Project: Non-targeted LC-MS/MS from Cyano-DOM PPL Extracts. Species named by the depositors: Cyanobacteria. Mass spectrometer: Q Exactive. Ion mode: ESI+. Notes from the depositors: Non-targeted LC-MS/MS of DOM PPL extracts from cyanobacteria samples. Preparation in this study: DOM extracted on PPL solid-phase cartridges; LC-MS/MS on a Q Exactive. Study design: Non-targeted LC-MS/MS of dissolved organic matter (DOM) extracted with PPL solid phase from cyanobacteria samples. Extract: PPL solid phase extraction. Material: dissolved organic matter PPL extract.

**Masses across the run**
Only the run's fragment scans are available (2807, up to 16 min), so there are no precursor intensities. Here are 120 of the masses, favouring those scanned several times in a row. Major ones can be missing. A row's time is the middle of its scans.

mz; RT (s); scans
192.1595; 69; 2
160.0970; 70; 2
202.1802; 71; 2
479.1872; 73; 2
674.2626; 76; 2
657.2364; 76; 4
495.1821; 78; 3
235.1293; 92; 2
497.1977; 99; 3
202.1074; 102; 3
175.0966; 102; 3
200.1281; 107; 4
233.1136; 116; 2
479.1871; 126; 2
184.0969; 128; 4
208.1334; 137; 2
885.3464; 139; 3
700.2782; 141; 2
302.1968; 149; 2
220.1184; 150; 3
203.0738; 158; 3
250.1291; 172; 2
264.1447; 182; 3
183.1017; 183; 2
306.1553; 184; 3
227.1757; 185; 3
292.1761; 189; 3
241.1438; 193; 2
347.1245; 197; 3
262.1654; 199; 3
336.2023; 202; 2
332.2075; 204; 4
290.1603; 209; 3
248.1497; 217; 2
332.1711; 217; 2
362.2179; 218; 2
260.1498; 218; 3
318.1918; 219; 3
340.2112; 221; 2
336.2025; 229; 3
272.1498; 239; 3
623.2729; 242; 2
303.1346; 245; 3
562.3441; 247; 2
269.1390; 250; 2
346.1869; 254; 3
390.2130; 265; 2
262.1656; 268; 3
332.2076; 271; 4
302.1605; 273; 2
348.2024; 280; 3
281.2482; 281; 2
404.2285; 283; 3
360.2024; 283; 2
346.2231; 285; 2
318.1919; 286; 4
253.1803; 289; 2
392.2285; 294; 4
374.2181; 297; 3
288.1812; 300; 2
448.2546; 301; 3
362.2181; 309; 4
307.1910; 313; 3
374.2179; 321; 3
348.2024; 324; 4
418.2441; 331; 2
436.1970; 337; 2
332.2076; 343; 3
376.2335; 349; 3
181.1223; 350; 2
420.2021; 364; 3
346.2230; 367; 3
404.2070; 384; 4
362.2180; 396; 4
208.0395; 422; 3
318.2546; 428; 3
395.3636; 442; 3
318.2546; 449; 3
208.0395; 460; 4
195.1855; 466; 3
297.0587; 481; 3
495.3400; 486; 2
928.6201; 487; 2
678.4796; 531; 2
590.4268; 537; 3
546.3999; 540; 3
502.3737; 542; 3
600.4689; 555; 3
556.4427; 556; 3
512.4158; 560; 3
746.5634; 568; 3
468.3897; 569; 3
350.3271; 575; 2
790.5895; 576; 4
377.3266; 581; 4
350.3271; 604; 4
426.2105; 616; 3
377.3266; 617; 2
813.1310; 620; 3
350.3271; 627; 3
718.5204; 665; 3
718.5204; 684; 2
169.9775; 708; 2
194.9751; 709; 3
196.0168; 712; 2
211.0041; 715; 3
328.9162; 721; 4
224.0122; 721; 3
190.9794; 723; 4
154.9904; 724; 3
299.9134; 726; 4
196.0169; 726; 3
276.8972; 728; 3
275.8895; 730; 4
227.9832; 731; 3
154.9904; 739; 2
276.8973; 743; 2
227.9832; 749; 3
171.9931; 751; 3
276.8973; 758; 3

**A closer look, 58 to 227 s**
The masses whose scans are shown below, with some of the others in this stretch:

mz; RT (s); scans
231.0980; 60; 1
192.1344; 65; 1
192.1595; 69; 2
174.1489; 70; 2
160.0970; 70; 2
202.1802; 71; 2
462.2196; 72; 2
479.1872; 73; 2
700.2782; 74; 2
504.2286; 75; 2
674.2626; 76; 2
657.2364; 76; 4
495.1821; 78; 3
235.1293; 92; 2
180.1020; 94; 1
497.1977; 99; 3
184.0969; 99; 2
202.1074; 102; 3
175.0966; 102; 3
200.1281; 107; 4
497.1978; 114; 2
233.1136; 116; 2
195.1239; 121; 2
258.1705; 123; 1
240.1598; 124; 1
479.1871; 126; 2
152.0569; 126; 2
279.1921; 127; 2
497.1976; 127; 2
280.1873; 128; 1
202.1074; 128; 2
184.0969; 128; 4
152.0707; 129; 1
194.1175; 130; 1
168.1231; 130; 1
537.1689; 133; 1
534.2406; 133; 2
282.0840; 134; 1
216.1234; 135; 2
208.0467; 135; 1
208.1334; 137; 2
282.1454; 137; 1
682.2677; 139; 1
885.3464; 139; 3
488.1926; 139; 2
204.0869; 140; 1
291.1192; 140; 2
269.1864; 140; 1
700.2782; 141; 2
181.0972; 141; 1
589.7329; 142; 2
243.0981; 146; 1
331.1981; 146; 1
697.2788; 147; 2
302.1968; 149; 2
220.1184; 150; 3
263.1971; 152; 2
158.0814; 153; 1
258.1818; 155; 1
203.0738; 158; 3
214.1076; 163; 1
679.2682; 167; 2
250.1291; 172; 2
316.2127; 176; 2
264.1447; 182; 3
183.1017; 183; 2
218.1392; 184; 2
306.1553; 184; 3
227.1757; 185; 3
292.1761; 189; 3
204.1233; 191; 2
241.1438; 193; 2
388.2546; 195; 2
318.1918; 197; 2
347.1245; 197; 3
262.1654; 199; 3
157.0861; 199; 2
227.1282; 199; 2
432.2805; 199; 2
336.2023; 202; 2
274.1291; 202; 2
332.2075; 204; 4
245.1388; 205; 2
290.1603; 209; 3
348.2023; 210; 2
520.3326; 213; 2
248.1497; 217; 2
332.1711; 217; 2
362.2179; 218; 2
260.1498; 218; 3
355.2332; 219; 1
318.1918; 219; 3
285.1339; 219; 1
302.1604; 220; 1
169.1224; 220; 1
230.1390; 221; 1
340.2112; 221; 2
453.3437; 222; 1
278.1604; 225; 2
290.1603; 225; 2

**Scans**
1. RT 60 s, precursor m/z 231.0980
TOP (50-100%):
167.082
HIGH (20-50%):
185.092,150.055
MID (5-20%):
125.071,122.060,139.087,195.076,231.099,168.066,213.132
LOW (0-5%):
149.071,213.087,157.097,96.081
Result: Ion C9H15N2O5+, likely [M+H]+ of C9H14N2O5; structure open.

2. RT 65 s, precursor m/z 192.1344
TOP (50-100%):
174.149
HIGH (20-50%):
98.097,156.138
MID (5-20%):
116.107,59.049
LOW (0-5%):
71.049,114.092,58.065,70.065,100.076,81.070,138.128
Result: Best ion formula, uncertain: C7H18N3O3+. This ion alone may not settle the call.

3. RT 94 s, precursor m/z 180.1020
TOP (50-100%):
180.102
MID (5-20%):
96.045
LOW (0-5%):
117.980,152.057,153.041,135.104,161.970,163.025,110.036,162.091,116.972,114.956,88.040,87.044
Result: Ion C10H14NO2+, likely [M+H]+ of C10H13NO2; structure open.
Candidates for C10H13NO2 [M+H]+, with the chance of each:
  O=C1CCN2C(=O)C3CCC3C2C1 (0.12)
  methyl 4,5-dimethylazepine-1-carboxylate, COC(=O)N1C=CC(C)=C(C)C=C1 (0.06)
  4,5-dimethyl-3-pyrrol-1-yloxolan-2-one, CC1OC(=O)C(n2cccc2)C1C (0.04)
  something else (0.78)

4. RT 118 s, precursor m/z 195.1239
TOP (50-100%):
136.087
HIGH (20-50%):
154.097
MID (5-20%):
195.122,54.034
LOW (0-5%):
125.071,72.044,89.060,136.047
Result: Ion formula C9H15N4O+; adduct and structure open.

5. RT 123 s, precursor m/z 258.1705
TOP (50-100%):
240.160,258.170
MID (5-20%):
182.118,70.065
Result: Losses from the precursor: H2O to 240.160. Ion C13H24NO4+, likely [M+H]+ of C13H23NO4; structure open.

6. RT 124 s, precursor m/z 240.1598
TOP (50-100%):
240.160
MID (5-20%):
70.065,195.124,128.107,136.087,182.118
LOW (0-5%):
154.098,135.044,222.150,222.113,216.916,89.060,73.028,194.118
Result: Ion formula C13H22NO3+; adduct and structure open.

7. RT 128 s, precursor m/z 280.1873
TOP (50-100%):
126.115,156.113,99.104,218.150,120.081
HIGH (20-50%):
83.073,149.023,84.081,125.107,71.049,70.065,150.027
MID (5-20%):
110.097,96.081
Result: Small ions: 110.097 C7H12N+, 96.081 C6H10N+, 84.081 C5H10N+, 70.065 C4H8N+. Formula: undetermined. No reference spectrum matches.

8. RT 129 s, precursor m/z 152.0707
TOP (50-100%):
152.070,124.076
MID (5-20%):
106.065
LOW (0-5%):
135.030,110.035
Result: Ion formula C8H10NO2+; adduct and structure open. Likely class: Pyridines and derivatives.

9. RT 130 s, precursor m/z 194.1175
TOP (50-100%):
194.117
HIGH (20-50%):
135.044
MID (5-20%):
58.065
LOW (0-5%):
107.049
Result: Losses from the precursor: C3H9N to 135.044. [M]+ of C11H16NO2; a weak lead is (4-carboxyphenyl)methyl-trimethylazanium, C[N+](C)(C)Cc1ccc(C(=O)O)cc1 or something close to it.
Candidates for C11H16NO2 [M]+, with the chance of each:
  (4-carboxyphenyl)methyl-trimethylazanium, C[N+](C)(C)Cc1ccc(C(=O)O)cc1 (0.35)
  (3-carboxyphenyl)methyl-trimethylazanium, C[N+](C)(C)Cc1cccc(C(=O)O)c1 (0.06)
  something else (0.59)

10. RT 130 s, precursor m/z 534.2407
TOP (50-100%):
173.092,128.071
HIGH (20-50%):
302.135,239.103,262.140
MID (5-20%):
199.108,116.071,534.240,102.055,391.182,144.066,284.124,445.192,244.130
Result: Small ions: 173.092 C7H13N2O3+, 144.066 C6H10NO3+, 116.071 C5H10NO2+, 102.055 C4H8NO2+. Formula: undetermined. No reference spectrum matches.

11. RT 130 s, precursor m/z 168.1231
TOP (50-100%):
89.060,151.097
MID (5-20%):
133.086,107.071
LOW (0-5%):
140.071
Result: Losses from the precursor: NH3 to 151.097, H2O + NH3 to 133.086. [M+NH4]+ of C6H14O4, probably Triethylene glycol, OCCOCCOCCO. Likely class: Organooxygen compounds.
Candidates for C6H14O4 [M+NH4]+, with the chance of each:
  Triethylene glycol, OCCOCCOCCO (0.81)
  something else (0.19)

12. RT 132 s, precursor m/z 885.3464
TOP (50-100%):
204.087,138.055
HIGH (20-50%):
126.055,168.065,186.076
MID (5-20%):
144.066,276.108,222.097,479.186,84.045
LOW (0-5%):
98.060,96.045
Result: Small ions: 144.066 C6H10NO3+, 84.045 C4H6NO+. Formula: undetermined. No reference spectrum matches.

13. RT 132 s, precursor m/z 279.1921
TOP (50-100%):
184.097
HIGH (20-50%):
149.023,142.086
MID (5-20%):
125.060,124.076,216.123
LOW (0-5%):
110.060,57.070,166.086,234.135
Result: Best ion formula, uncertain: C12H27N2O5+. This ion alone may not settle the call.

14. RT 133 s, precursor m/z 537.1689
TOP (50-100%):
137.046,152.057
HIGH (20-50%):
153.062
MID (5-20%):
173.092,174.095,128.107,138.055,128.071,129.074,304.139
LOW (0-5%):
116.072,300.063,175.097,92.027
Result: Small ions: 173.092 C7H13N2O3+, 138.055 C7H8NO2+. Formula: undetermined. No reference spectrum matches.

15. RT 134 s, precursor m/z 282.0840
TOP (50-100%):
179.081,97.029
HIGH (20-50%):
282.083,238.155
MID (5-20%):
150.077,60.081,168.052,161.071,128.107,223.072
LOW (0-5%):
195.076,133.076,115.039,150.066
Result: Ion C10H12N5O5+, likely [M+H]+ of C10H11N5O5; structure open. A better scan would help confirm this.
Candidates, with the chance of each:
  Nc1nc2c(nc3n2C2OC(CO3)C(O)C2O)c(=O)[nH]1 as [M+H]+ (0.14)
  8-hydroxyguanosine, Nc1nc2c([nH]c(=O)n2C2OC(CO)C(O)C2O)c(=O)[nH]1 as [M+H-H2O]+ (0.11)
  something else (0.75)

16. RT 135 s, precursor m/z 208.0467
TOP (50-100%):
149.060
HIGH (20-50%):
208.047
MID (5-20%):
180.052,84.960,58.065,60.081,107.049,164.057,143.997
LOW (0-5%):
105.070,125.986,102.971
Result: Losses from the precursor: CO to 180.052. Ion formula C7H6N5O3+; adduct and structure open.

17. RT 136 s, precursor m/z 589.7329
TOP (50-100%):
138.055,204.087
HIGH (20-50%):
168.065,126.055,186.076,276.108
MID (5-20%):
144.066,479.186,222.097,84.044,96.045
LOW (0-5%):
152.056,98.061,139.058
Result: Small ions: 144.066 C6H10NO3+, 84.044 C4H6NO+. Formula: undetermined. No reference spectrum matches.

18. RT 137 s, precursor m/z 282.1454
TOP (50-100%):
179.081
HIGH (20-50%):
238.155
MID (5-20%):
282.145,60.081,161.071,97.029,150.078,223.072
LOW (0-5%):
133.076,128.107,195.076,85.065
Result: Losses from the precursor: CO2 to 238.155. Best ion formula, uncertain: C13H20N3O4+.

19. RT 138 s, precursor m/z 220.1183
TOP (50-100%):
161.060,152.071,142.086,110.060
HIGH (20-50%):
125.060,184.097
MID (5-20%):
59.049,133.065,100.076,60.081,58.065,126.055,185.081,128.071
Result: Losses from the precursor: 2 H2O to 184.097, C6H10O5 to 58.065. Ion C9H18NO5+, likely [M+H]+ of C9H17NO5; structure open. Likely class: Organooxygen compounds.
Candidates for C9H17NO5 [M+H]+, with the chance of each:
  N-(2,4-dihydroxy-5-methoxy-6-methyloxan-3-yl)acetamide, COC1C(C)OC(O)C(NC(C)=O)C1O (0.25)
  COC1C(O)OC(C)C(NC(C)=O)C1O (0.08)
  something else (0.67)

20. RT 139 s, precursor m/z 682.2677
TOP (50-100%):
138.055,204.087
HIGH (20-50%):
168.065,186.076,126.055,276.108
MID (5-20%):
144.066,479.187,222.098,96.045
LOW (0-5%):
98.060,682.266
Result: Losses from the precursor: C8H13NO5 to 479.187. Tentatively CC(=O)NC1C(O)OC(CO)C(OC2OC(CO)C(OC3OC(CO)C(O)C(O)C3NC(C)=O)C(OC(C)C(=O)O)C2NC(C)=O)C1O (C27H45N3O18, [M+H-H2O]+).
Candidates for C27H45N3O18 [M+H-H2O]+, with the chance of each:
  CC(=O)NC1C(O)OC(CO)C(OC2OC(CO)C(OC3OC(CO)C(O)C(O)C3NC(C)=O)C(OC(C)C(=O)O)C2NC(C)=O)C1O (0.50)
  something else (0.50)

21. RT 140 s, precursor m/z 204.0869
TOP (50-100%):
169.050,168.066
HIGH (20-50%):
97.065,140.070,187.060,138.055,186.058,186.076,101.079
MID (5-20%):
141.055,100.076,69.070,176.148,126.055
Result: Losses from the precursor: NH3 to 187.060, H2O + NH3 to 169.050, 2 H2O to 168.066, CH2O2 + H2O to 140.070. Ion C8H14NO5+, likely [M+H]+ of C8H13NO5; structure open.

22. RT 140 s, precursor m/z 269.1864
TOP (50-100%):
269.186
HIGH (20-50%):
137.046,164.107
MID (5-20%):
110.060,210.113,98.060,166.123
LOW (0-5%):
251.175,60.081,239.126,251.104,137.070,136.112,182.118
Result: Losses from the precursor: C3H9N to 210.113. Ion formula C14H25N2O3+; adduct and structure open. A better scan would help confirm this.

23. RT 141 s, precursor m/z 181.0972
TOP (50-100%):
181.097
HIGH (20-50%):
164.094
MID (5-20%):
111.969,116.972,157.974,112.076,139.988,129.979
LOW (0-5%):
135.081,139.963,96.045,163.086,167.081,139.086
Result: Losses from the precursor: H2O to 163.086, C2H2O to 139.086. Ion formula C9H13N2O2+; adduct and structure open. A better scan would help confirm this.

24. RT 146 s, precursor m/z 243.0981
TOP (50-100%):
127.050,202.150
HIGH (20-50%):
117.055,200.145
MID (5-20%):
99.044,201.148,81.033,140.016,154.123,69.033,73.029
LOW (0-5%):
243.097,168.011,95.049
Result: Ion C10H15N2O5+, likely [M+H]+ of C10H14N2O5; structure open.
Candidates for C10H14N2O5 [M+H]+, with the chance of each:
  Thymidine, Cc1cn(C2CC(O)C(CO)O2)c(=O)[nH]c1=O (0.15)
  CC=C1C(=O)NC(=O)N1C1CC(O)C(CO)O1 (0.03)
  something else (0.82)

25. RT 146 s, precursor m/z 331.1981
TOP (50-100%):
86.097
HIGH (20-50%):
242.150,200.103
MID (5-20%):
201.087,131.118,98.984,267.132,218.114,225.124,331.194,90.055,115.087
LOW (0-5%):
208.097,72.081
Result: Ion C14H27N4O5+, likely [M+H]+ of C14H26N4O5; structure open.
Candidates for C14H26N4O5 [M+H]+, with the chance of each:
  Leu-Gln-Ala, CC(C)CC(N)C(=O)NC(CCC(N)=O)C(=O)NC(C)C(=O)O (0.16)
  Ile-Gln-Ala, CCC(C)C(N)C(=O)NC(CCC(N)=O)C(=O)NC(C)C(=O)O (0.13)
  something else (0.71)

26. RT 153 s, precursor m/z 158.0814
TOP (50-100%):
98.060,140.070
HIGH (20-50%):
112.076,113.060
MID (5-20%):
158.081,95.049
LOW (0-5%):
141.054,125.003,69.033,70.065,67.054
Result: Level 3: related to the [M+H-2H2O]+ ion of pantothenic acid, CC(C)(CO)C(O)C(=O)NCCC(=O)O, with -C2H2 (-26.0157 Da). That gives C7H12NO3+. Treat the relationship as a lead only.

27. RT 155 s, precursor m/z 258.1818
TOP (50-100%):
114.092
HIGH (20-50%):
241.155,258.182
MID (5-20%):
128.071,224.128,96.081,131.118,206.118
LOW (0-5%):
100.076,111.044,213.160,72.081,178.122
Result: Ion C12H24N3O3+, likely [M+H]+ of C12H23N3O3; structure open. Likely class: Fatty Acyls.
Candidates for C12H23N3O3 [M+H]+, with the chance of each:
  NC(=O)CCCCCNC(=O)CCCCC(N)=O (in silico) (0.18)
  something else (0.82)

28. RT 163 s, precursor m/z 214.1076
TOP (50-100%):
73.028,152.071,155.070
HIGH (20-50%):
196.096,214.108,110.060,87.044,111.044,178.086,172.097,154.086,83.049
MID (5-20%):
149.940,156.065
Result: Ion formula C10H16NO4+; adduct and structure open.

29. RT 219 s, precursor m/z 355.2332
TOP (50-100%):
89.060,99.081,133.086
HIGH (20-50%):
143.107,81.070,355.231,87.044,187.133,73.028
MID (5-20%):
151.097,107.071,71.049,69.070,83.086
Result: Ion C16H35O8+, likely [M+H]+ of C16H34O8; structure open.
Candidates for C16H34O8 [M+H]+, with the chance of each:
  OCCOCCOCCOCCCCOCCOCCOCCO (0.05)
  CCC(CO)(COCCOCCO)COCCOCCOCCO (in silico) (0.05)
  something else (0.90)

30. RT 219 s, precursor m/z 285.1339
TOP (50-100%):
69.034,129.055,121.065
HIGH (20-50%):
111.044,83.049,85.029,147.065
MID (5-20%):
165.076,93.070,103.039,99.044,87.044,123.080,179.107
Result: Ion formula C14H21O6+; adduct and structure open.

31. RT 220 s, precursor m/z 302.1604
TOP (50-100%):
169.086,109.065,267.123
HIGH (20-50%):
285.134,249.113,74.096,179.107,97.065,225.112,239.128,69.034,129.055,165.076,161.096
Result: Ion formula C14H24NO6+; adduct and structure open.

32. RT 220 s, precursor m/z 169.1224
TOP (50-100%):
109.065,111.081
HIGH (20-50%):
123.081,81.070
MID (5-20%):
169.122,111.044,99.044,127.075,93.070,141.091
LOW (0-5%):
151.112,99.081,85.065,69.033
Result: Ion formula C10H17O2+; adduct and structure open.

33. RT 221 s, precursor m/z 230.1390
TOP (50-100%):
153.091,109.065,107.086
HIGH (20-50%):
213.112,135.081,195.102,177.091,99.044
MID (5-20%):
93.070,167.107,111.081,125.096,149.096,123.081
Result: Ion formula C11H20NO4+; adduct and structure open.

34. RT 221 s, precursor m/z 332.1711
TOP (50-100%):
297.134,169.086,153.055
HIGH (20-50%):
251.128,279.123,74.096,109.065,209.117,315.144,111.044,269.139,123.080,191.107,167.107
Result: Ion formula C15H26NO7+; adduct and structure open.

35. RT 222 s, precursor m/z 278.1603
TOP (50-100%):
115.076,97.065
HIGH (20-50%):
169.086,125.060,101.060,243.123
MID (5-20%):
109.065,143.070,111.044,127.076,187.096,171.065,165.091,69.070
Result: Ion C12H24NO6+, likely [M+NH4]+ of C12H20O6; structure open.

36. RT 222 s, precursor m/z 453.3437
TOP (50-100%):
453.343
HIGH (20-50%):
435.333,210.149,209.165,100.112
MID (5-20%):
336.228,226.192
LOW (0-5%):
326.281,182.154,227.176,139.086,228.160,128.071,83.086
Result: Ion formula C24H45N4O4+; adduct and structure open. Likely class: Lactams.

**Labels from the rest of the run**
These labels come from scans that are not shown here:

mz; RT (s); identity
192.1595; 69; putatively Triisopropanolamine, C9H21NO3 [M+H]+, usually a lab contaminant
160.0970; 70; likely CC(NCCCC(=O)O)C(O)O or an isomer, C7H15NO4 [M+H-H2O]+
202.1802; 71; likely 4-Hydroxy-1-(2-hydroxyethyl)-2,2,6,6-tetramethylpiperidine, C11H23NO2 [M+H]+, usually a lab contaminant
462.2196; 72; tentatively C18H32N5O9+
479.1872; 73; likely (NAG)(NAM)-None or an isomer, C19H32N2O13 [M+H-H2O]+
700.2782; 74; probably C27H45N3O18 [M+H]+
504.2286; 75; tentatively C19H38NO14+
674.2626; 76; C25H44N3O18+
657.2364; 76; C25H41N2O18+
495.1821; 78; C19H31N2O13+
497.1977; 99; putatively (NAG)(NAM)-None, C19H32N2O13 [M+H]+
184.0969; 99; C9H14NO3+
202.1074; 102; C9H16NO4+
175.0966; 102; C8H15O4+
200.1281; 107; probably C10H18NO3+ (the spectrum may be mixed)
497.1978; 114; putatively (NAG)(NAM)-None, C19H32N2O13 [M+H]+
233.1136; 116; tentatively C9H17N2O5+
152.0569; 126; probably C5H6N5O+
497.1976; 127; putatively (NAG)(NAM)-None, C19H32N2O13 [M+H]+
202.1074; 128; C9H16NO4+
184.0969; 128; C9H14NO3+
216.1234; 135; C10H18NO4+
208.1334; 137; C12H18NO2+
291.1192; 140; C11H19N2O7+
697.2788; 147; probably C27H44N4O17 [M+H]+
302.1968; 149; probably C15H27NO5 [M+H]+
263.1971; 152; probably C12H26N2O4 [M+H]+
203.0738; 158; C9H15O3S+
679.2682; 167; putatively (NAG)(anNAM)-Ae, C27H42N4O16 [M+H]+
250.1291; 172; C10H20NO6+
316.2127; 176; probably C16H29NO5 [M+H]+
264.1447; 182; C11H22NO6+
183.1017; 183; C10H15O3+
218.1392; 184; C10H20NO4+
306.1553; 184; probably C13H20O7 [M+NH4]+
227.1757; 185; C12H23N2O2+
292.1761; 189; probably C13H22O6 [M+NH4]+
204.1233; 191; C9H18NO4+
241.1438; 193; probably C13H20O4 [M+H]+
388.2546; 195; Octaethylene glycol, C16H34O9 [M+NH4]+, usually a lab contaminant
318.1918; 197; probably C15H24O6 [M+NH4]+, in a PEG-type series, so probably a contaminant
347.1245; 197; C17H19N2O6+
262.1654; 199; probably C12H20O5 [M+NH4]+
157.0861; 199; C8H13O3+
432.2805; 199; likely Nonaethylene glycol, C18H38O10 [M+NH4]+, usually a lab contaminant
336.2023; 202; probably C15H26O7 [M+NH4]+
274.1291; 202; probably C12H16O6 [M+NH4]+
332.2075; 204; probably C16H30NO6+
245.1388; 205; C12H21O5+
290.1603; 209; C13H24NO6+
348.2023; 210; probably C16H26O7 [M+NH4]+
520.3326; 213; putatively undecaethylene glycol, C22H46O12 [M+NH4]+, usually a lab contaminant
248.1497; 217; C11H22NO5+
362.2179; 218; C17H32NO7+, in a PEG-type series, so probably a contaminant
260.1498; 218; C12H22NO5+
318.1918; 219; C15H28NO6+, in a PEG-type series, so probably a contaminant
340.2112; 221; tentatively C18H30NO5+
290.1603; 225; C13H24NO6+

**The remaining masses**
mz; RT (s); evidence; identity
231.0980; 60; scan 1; probably C9H14N2O5 [M+H]+
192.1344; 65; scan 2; tentatively C7H18N3O3+
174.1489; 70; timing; probably [M+H-H2O]+ of the molecule that gives 192.1595 (putatively Triisopropanolamine), usually a lab contaminant
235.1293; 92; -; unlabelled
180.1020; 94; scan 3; probably C10H13NO2 [M+H]+
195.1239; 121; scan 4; C9H15N4O+
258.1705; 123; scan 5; probably C13H23NO4 [M+H]+
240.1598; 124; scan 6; C13H22NO3+
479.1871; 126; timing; probably [M+H-H2O]+ of the molecule that gives 497.1976 (putatively (NAG)(NAM)-None)
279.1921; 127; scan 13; tentatively C12H27N2O5+
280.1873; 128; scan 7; unlabelled
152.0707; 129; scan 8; C8H10NO2+
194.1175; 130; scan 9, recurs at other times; tentatively (4-carboxyphenyl)methyl-trimethylazanium or an isomer, C11H16NO2 [M]+, usually a lab contaminant (perhaps background, or a peak's tail)
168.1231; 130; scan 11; likely Triethylene glycol, C6H14O4 [M+NH4]+, usually a lab contaminant
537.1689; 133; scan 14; unlabelled
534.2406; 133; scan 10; unlabelled
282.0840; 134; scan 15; probably C10H11N5O5 [M+H]+
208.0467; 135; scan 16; probably C7H6N5O3+
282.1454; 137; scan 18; tentatively C13H20N3O4+
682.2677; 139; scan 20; tentatively CC(=O)NC1C(O)OC(CO)C(OC2OC(CO)C(OC3OC(CO)C(O)C(O)C3NC(C)=O)C(OC(C)C(=O)O)C2NC(C)=O)C1O, C27H45N3O18 [M+H-H2O]+
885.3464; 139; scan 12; unlabelled
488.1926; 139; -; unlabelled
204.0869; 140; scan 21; probably C8H13NO5 [M+H]+
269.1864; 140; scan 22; probably C14H25N2O3+
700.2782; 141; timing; probably [M+H]+ of the molecule that gives 682.2677 (C27H45N3O18)
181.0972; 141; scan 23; probably C9H13N2O2+
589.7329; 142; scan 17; unlabelled
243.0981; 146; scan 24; probably C10H14N2O5 [M+H]+
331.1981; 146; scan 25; probably C14H26N4O5 [M+H]+
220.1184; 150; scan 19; probably C9H17NO5 [M+H]+
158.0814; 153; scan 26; C7H12NO3+
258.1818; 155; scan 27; probably C12H23N3O3 [M+H]+
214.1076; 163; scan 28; C10H16NO4+
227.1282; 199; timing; probably [M+H-H2O]+ of the molecule that gives 262.1654 (C12H20O5)
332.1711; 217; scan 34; C15H26NO7+
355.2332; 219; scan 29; probably C16H34O8 [M+H]+
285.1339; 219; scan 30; C14H21O6+
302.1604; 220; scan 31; C14H24NO6+
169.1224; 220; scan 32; C10H17O2+
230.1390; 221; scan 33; C11H20NO4+, in a PEG-type series, so probably a contaminant
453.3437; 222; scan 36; C24H45N4O4+
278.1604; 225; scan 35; probably C12H20O6 [M+NH4]+

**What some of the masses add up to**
- At 69 s, 2 masses probably come from one molecule, putatively Triisopropanolamine (C9H21NO3), usually a lab contaminant: 192.1595 [M+H]+ and 174.1489 [M+H-H2O]+.
- At 127 s, 2 masses probably come from one molecule, putatively (NAG)(NAM)-None (C19H32N2O13): 497.1976 [M+H]+ and 479.1871 [M+H-H2O]+.
- At 139 s, 2 masses probably come from one molecule, tentatively CC(=O)NC1C(O)OC(CO)C(OC2OC(CO)C(OC3OC(CO)C(O)C(O)C3NC(C)=O)C(OC(C)C(=O)O)C2NC(C)=O)C1O (C27H45N3O18): 682.2677 [M+H-H2O]+ and 700.2782 [M+H]+.
- At 199 s, 2 masses probably come from one molecule, C12H20O5: 262.1654 [M+NH4]+ and 227.1282 [M+H-H2O]+.